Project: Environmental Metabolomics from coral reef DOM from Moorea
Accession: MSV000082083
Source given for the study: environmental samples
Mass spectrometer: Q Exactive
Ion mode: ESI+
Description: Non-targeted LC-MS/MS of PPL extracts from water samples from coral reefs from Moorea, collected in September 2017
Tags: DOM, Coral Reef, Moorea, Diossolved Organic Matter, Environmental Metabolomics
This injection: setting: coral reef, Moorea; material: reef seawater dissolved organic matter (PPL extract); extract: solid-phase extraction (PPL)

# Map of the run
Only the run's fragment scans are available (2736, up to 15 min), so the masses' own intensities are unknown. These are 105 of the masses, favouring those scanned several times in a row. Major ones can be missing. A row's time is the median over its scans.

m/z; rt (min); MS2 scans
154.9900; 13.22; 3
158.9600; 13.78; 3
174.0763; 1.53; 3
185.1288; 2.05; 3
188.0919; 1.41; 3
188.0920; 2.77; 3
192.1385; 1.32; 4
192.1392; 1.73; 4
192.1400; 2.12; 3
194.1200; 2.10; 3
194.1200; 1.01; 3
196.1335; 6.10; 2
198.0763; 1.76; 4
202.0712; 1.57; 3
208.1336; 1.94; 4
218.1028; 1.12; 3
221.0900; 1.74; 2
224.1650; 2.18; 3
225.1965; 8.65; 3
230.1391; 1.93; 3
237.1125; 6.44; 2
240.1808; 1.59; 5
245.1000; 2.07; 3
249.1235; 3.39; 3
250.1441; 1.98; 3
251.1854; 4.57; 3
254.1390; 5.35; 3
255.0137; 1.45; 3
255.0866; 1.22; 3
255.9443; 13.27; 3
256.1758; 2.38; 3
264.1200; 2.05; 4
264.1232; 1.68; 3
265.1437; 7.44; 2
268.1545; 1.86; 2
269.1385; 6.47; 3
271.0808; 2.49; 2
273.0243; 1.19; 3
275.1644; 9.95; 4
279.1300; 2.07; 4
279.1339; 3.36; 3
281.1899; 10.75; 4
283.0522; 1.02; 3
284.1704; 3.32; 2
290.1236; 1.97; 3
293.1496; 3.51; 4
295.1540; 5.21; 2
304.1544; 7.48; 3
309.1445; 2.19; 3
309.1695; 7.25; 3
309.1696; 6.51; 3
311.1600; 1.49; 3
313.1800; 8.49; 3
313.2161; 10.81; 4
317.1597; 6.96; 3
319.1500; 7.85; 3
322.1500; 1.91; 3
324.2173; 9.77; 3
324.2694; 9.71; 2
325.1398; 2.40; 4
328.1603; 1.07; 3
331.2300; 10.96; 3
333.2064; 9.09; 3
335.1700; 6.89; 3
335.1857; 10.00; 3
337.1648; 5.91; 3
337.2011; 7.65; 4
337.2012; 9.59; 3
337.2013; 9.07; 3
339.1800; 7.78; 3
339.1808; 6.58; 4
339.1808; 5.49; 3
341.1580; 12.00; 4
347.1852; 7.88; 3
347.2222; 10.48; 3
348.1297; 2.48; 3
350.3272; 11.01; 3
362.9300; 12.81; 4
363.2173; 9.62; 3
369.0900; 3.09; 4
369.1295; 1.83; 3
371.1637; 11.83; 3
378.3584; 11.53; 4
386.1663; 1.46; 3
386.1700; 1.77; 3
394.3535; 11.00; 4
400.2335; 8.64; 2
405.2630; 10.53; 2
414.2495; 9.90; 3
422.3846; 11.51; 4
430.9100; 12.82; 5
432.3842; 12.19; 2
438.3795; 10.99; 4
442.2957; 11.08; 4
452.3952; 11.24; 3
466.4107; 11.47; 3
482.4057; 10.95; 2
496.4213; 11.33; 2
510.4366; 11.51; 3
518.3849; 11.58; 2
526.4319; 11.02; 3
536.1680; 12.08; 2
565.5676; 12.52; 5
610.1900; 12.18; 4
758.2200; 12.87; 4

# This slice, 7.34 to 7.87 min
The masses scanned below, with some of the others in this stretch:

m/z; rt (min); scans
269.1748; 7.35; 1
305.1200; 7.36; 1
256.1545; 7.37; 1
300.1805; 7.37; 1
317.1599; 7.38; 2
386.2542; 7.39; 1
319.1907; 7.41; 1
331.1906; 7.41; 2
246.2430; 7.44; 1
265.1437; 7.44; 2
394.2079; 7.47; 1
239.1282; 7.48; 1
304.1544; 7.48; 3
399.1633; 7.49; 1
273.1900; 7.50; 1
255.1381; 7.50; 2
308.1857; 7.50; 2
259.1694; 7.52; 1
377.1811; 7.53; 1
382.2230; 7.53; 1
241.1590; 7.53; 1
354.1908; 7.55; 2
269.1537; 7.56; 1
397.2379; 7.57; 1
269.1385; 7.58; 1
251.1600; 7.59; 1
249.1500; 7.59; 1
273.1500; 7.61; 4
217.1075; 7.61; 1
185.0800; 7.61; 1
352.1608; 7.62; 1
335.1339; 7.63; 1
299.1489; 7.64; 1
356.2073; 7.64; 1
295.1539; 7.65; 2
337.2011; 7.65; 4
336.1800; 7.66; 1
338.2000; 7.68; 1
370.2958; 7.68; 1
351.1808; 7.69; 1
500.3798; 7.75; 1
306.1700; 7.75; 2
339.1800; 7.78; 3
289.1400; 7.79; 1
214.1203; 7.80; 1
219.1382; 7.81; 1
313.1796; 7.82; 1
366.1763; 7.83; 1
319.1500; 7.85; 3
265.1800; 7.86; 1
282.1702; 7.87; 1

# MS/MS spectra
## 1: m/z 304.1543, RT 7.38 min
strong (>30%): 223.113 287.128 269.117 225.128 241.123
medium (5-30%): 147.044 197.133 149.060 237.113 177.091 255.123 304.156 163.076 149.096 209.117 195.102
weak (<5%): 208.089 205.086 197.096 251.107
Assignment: C17H22NO4+; most likely C17H18O4 as [M+NH4]+. No structure assigned. Confidence 0.93.
Fragment ions: m/z 147.044 C9H7O2+ | m/z 149.060 C9H9O2+ | m/z 149.096 C10H13O+ | m/z 163.076 C10H11O2+ | m/z 177.091 C11H13O2+ | m/z 195.102 C11H15O3+ | m/z 197.096 C14H13O+ | m/z 197.133 C15H17+ | m/z 205.086 C12H13O3+ | m/z 209.117 C12H17O3+ | m/z 223.113 C16H15O+ | m/z 225.128 C16H17O+ | m/z 237.113 C13H17O4+ | m/z 241.123 C16H17O2+ | m/z 251.107 C17H15O2+ | m/z 269.117 C17H17O3+ | m/z 287.128 C17H19O4+ | m/z 304.156 C17H22NO4+ (precursor)

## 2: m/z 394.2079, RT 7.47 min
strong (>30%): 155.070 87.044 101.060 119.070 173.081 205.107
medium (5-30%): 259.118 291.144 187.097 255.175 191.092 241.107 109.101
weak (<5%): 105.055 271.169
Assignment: C17H32NO9+; most likely C17H28O9 as [M+NH4]+. No structure assigned. Confidence 0.99. Class: Carboxylic acids and derivatives.
Fragment ions: m/z 87.044 C4H7O2+ | m/z 101.060 C5H9O2+ | m/z 105.055 C4H9O3+ | m/z 109.101 C8H13+ | m/z 119.070 C5H11O3+ | m/z 155.070 C8H11O3+ | m/z 173.081 C8H13O4+ | m/z 187.097 C9H15O4+ | m/z 191.092 C8H15O5+ | m/z 205.107 C9H17O5+ | m/z 259.118 C12H19O6+ | m/z 291.144 C13H23O7+

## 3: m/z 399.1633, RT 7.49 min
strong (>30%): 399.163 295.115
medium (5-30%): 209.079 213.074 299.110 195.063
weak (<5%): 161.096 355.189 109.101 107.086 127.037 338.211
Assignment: Appears at about the same time as scan 2, and the two masses fit one molecule, C17H28O9, as [M+NH4]+ there and [M+Na]+ here. So this ion is probably C17H28NaO9+.
Chance of each structure for C17H28O9 [M+Na]+: COC(=O)CC(C)OC(=O)CC(C)OC(=O)CC(C)OC(=O)CC(C)O (in silico): 0.15 | none of these: 0.85
Fragment ions: m/z 107.086 C8H11+ | m/z 109.101 C8H13+ | m/z 127.037 C4H8NaO3+ | m/z 161.096 C11H13O+ | m/z 195.063 C8H12NaO4+ | m/z 209.079 C9H14NaO4+ | m/z 213.074 C8H14NaO5+ | m/z 295.115 C13H20NaO6+ | m/z 299.110 C12H20NaO7+ | m/z 399.163 C17H28NaO9+ (precursor)

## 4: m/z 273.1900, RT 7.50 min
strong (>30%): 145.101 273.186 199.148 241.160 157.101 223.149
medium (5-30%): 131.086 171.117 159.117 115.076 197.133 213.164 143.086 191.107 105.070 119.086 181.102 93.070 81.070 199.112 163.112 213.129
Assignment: Low-mass fragments fit 115.076 C6H11O2+, 81.070 C6H9+. Formula: undetermined. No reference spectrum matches.

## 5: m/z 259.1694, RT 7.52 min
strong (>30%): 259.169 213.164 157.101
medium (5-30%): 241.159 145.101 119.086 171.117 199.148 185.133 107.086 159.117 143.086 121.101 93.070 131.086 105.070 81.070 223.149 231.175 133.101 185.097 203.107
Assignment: Ion formula C17H23O2+; adduct and structure open. Confidence 1.00.
Fragment ions: m/z 81.070 C6H9+ | m/z 93.070 C7H9+ | m/z 105.070 C8H9+ | m/z 107.086 C8H11+ | m/z 119.086 C9H11+ | m/z 121.101 C9H13+ | m/z 133.101 C10H13+ | m/z 143.086 C11H11+ | m/z 157.101 C12H13+ | m/z 159.117 C12H15+ | m/z 171.117 C13H15+ | m/z 185.097 C13H13O+ | m/z 185.133 C14H17+ | m/z 199.148 C15H19+ | m/z 203.107 C13H15O2+ | m/z 213.164 C16H21+ | m/z 223.149 C17H19+ | m/z 231.175 C16H23O+ | m/z 241.159 C17H21O+ | m/z 259.169 C17H23O2+ (precursor)

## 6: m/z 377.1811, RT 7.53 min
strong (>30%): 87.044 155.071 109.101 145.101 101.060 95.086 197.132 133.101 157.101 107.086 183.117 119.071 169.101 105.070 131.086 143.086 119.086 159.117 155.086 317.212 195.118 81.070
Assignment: Tentative composition C17H29O9+. Confidence 0.67.
Fragment ions: m/z 81.070 C6H9+ | m/z 87.044 C4H7O2+ | m/z 95.086 C7H11+ | m/z 101.060 C5H9O2+ | m/z 105.070 C8H9+ | m/z 107.086 C8H11+ | m/z 109.101 C8H13+ | m/z 119.071 C5H11O3+ | m/z 119.086 C9H11+ | m/z 133.101 C10H13+ | m/z 143.086 C11H11+ | m/z 155.071 C8H11O3+ | m/z 155.086 C12H11+ | m/z 157.101 C12H13+ | m/z 159.117 C12H15+ | m/z 169.101 C13H13+ | m/z 183.117 C14H15+ | m/z 195.118 C15H15+ | m/z 197.132 C15H17+

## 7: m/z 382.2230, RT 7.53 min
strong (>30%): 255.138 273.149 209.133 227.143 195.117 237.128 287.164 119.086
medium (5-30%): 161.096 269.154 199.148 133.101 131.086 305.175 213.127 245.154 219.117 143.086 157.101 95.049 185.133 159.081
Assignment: C20H32NO6+; most likely C20H28O6 as [M+NH4]+. No structure assigned. Confidence 0.98.
Fragment ions: m/z 95.049 C6H7O+ | m/z 119.086 C9H11+ | m/z 133.101 C10H13+ | m/z 143.086 C11H11+ | m/z 157.101 C12H13+ | m/z 159.081 C11H11O+ | m/z 161.096 C11H13O+ | m/z 185.133 C14H17+ | m/z 195.117 C15H15+ | m/z 199.148 C15H19+ | m/z 209.133 C16H17+ | m/z 219.117 C17H15+ | m/z 237.128 C17H17O+ | m/z 245.154 C16H21O2+ | m/z 255.138 C17H19O2+ | m/z 269.154 C18H21O2+ | m/z 273.149 C17H21O3+ | m/z 287.164 C18H23O3+ | m/z 305.175 C18H25O4+

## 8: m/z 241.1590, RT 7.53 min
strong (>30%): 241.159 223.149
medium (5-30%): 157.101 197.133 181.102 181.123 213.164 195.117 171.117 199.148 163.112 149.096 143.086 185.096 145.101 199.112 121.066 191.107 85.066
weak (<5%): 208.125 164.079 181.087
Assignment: Ion formula C17H21O+; adduct and structure open. Confidence 1.00.
Fragment ions: m/z 143.086 C11H11+ | m/z 149.096 C10H13O+ | m/z 157.101 C12H13+ | m/z 163.112 C11H15O+ | m/z 171.117 C13H15+ | m/z 185.096 C13H13O+ | m/z 195.117 C15H15+ | m/z 197.133 C15H17+ | m/z 199.112 C14H15O+ | m/z 199.148 C15H19+ | m/z 208.125 C16H16+• | m/z 213.164 C16H21+ | m/z 223.149 C17H19+ | m/z 241.159 C17H21O+ (precursor)

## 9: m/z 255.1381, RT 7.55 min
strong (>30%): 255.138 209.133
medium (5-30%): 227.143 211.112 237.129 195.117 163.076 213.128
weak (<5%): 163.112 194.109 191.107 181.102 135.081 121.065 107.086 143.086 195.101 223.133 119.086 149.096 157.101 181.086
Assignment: Ion formula C17H19O2+; adduct and structure open. Confidence 1.00.
Fragment ions: m/z 107.086 C8H11+ | m/z 119.086 C9H11+ | m/z 121.065 C8H9O+ | m/z 135.081 C9H11O+ | m/z 143.086 C11H11+ | m/z 149.096 C10H13O+ | m/z 157.101 C12H13+ | m/z 163.076 C10H11O2+ | m/z 163.112 C11H15O+ | m/z 181.102 C14H13+ | m/z 191.107 C12H15O2+ | m/z 194.109 C15H14+• | m/z 195.117 C15H15+ | m/z 209.133 C16H17+ | m/z 211.112 C15H15O+ | m/z 213.128 C15H17O+ | m/z 227.143 C16H19O+ | m/z 255.138 C17H19O2+ (precursor)

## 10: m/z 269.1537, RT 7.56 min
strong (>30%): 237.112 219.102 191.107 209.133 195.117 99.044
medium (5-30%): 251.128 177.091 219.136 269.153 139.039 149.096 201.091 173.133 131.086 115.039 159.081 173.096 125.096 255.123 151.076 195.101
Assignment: Tentative composition C18H21O2+.

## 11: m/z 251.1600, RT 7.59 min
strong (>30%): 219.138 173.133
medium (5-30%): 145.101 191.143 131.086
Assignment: Formula: undetermined. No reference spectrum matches.

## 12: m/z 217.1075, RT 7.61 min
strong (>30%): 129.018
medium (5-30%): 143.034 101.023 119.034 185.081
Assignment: C10H17O5+; most likely C10H16O5 as [M+H]+. No structure assigned. Confidence 0.83. Class: Keto acids and derivatives.
Fragment ions: m/z 101.023 C4H5O3+ | m/z 119.034 C4H7O4+ | m/z 129.018 C5H5O4+ | m/z 143.034 C6H7O4+ | m/z 185.081 C9H13O4+

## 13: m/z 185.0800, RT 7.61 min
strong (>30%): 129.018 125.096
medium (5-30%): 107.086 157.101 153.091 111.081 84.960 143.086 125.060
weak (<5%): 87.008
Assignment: Mass differences fit C4H8 to 129.018. Low-mass fragments fit 129.018 C5H5O4+, 125.096 C8H13O+, 125.060 C7H9O2+, 111.081 C7H11O+, 107.086 C8H11+. Formula: undetermined. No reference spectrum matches.

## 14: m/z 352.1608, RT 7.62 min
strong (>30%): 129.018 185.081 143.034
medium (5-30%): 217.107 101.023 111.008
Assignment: [M+NH4]+ of C14H22O9; a weak lead is CCCCOC(=O)COC(=O)CC(O)(CC(=O)OC)C(=O)OC or something close to it. Confidence 0.53. Class: Carboxylic acids and derivatives.
Fragment ions: m/z 101.023 C4H5O3+ | m/z 111.008 C5H3O3+ | m/z 129.018 C5H5O4+ | m/z 143.034 C6H7O4+ | m/z 185.081 C9H13O4+ | m/z 217.107 C10H17O5+

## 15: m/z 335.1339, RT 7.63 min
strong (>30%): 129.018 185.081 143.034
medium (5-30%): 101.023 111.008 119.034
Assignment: Elutes with scan 14, and together they fit one molecule, C14H22O9, as [M+NH4]+ there and [M+H]+ here. So this ion is probably C14H23O9+.
Chance of each structure for C14H22O9 [M+H]+: CCCCOC(=O)COC(=O)CC(O)(CC(=O)OC)C(=O)OC: 0.08 | CCCCOC(=O)CC(O)(CC(=O)OCC(=O)OC)C(=O)OC (in silico): 0.03 | none of these: 0.89
Fragment ions: m/z 101.023 C4H5O3+ | m/z 111.008 C5H3O3+ | m/z 119.034 C4H7O4+ | m/z 129.018 C5H5O4+ | m/z 143.034 C6H7O4+ | m/z 185.081 C9H13O4+

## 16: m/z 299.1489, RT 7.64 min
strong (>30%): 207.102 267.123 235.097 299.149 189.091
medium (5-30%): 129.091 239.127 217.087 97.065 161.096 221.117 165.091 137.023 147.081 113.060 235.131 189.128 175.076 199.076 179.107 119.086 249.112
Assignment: C15H23O6+; most likely C15H22O6 as [M+H]+. No structure assigned. Confidence 0.89.
Fragment ions: m/z 97.065 C6H9O+ | m/z 113.060 C6H9O2+ | m/z 119.086 C9H11+ | m/z 129.091 C7H13O2+ | m/z 137.023 C7H5O3+ | m/z 147.081 C10H11O+ | m/z 161.096 C11H13O+ | m/z 165.091 C10H13O2+ | m/z 179.107 C11H15O2+ | m/z 189.091 C12H13O2+ | m/z 189.128 C13H17O+ | m/z 199.076 C13H11O2+ | m/z 207.102 C12H15O3+ | m/z 217.087 C13H13O3+ | m/z 221.117 C13H17O3+ | m/z 235.097 C13H15O4+ | m/z 239.127 C13H19O4+ | m/z 249.112 C14H17O4+ | m/z 267.123 C14H19O5+ | m/z 299.149 C15H23O6+ (precursor)

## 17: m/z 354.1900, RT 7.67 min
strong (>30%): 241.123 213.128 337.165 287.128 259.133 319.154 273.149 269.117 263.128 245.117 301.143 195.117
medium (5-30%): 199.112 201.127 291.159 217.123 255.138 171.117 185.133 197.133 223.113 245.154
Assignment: Reads as calcium adduct ion (CaC18H34O2S+). Confidence 0.63.

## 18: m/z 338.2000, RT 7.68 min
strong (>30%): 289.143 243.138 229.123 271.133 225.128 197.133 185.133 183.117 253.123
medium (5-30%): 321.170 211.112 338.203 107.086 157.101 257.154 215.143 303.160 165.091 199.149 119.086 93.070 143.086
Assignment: Reads as calcium adduct ion (CaC17H32NO3+). Confidence 0.54.

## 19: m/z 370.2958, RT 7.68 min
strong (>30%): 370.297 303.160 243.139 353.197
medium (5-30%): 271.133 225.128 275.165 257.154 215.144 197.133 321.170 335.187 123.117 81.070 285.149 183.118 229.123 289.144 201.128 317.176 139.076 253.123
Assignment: Tentative composition C21H40NO4+. This scan alone may not settle the call. Much of the strong signal is not assigned to this ion.

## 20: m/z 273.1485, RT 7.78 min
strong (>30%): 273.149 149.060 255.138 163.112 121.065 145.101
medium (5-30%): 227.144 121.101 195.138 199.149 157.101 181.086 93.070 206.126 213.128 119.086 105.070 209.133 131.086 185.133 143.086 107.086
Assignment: Ion formula C17H21O3+; adduct and structure open. Confidence 0.98.
Fragment ions: m/z 93.070 C7H9+ | m/z 105.070 C8H9+ | m/z 107.086 C8H11+ | m/z 119.086 C9H11+ | m/z 121.065 C8H9O+ | m/z 121.101 C9H13+ | m/z 143.086 C11H11+ | m/z 149.060 C9H9O2+ | m/z 157.101 C12H13+ | m/z 163.112 C11H15O+ | m/z 181.086 C10H13O3+ | m/z 185.133 C14H17+ | m/z 199.149 C15H19+ | m/z 209.133 C16H17+ | m/z 213.128 C15H17O+ | m/z 227.144 C16H19O+ | m/z 255.138 C17H19O2+ | m/z 273.149 C17H21O3+ (precursor)

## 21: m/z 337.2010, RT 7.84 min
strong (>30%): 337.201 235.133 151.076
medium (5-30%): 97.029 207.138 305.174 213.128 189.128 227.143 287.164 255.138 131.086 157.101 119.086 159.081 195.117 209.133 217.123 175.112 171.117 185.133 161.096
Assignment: Ion formula C19H29O5+; adduct and structure open. Confidence 0.99.
Fragment ions: m/z 97.029 C5H5O2+ | m/z 119.086 C9H11+ | m/z 151.076 C9H11O2+ | m/z 157.101 C12H13+ | m/z 159.081 C11H11O+ | m/z 161.096 C11H13O+ | m/z 171.117 C13H15+ | m/z 175.112 C12H15O+ | m/z 185.133 C14H17+ | m/z 189.128 C13H17O+ | m/z 207.138 C13H19O2+ | m/z 209.133 C16H17+ | m/z 217.123 C14H17O2+ | m/z 227.143 C16H19O+ | m/z 235.133 C14H19O3+ | m/z 255.138 C17H19O2+ | m/z 287.164 C18H23O3+ | m/z 305.174 C18H25O4+ | m/z 337.201 C19H29O5+ (precursor)

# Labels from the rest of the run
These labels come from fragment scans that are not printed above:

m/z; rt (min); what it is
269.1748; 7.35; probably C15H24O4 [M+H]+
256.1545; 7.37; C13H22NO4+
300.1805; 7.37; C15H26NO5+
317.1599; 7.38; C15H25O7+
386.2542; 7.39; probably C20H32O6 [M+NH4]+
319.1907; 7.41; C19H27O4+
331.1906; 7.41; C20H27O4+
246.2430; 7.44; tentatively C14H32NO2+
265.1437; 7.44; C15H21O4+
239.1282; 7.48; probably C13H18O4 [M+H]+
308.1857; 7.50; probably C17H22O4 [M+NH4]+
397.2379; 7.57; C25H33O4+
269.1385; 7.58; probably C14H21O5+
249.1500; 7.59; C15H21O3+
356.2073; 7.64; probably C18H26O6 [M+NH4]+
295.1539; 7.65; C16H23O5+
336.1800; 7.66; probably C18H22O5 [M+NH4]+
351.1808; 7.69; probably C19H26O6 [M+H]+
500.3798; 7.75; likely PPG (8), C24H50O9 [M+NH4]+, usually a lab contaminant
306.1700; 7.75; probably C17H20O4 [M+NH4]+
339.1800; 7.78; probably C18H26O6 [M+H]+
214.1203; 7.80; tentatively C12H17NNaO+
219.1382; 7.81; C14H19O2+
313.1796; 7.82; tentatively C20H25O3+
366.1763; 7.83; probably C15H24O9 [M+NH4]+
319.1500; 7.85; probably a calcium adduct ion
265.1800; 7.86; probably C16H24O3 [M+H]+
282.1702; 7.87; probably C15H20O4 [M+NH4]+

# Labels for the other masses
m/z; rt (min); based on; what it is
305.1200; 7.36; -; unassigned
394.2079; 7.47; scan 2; probably C17H28O9 [M+NH4]+
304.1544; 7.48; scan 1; probably C17H18O4 [M+NH4]+
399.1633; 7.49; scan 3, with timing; probably [M+Na]+ of the molecule that gives 394.2079 (C17H28O9)
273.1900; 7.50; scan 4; unassigned
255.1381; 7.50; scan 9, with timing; probably [M+H-2H2O]+ of the molecule that gives 308.1857 (C17H22O4)
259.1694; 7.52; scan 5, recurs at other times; C17H23O2+ (perhaps background, or a peak's tail)
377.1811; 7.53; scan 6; tentatively C17H29O9+
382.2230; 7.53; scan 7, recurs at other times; probably C20H28O6 [M+NH4]+ (perhaps background, or a peak's tail)
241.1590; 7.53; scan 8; C17H21O+
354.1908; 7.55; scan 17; probably a calcium adduct ion
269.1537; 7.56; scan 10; tentatively C18H21O2+
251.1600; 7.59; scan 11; unassigned
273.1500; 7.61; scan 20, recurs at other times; C17H21O3+ (perhaps background, or a peak's tail)
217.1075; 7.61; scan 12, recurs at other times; probably C10H16O5 [M+H]+ (perhaps background, or a peak's tail)
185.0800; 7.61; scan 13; unassigned
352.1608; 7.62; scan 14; tentatively CCCCOC(=O)COC(=O)CC(O)(CC(=O)OC)C(=O)OC or an isomer, C14H22O9 [M+NH4]+, usually a lab contaminant
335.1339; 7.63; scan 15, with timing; probably [M+H]+ of the molecule that gives 352.1608 (tentatively CCCCOC(=O)COC(=O)CC(O)(CC(=O)OC)C(=O)OC or an isomer), usually a lab contaminant
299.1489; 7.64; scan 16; probably C15H22O6 [M+H]+
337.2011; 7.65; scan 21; C19H29O5+
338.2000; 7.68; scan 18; probably a calcium adduct ion
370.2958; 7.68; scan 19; tentatively C21H40NO4+ (the spectrum may be mixed)
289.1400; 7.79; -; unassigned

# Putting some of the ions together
- At 7.47 min, 2 masses probably come from one molecule, C17H28O9: 394.2079 [M+NH4]+ and 399.1633 [M+Na]+.
- At 7.50 min, 2 masses probably come from one molecule, C17H22O4: 308.1857 [M+NH4]+ and 255.1381 [M+H-2H2O]+.
- At 7.62 min, 2 masses probably come from one molecule, tentatively CCCCOC(=O)COC(=O)CC(O)(CC(=O)OC)C(=O)OC or an isomer (C14H22O9), usually a lab contaminant: 352.1608 [M+NH4]+ and 335.1339 [M+H]+.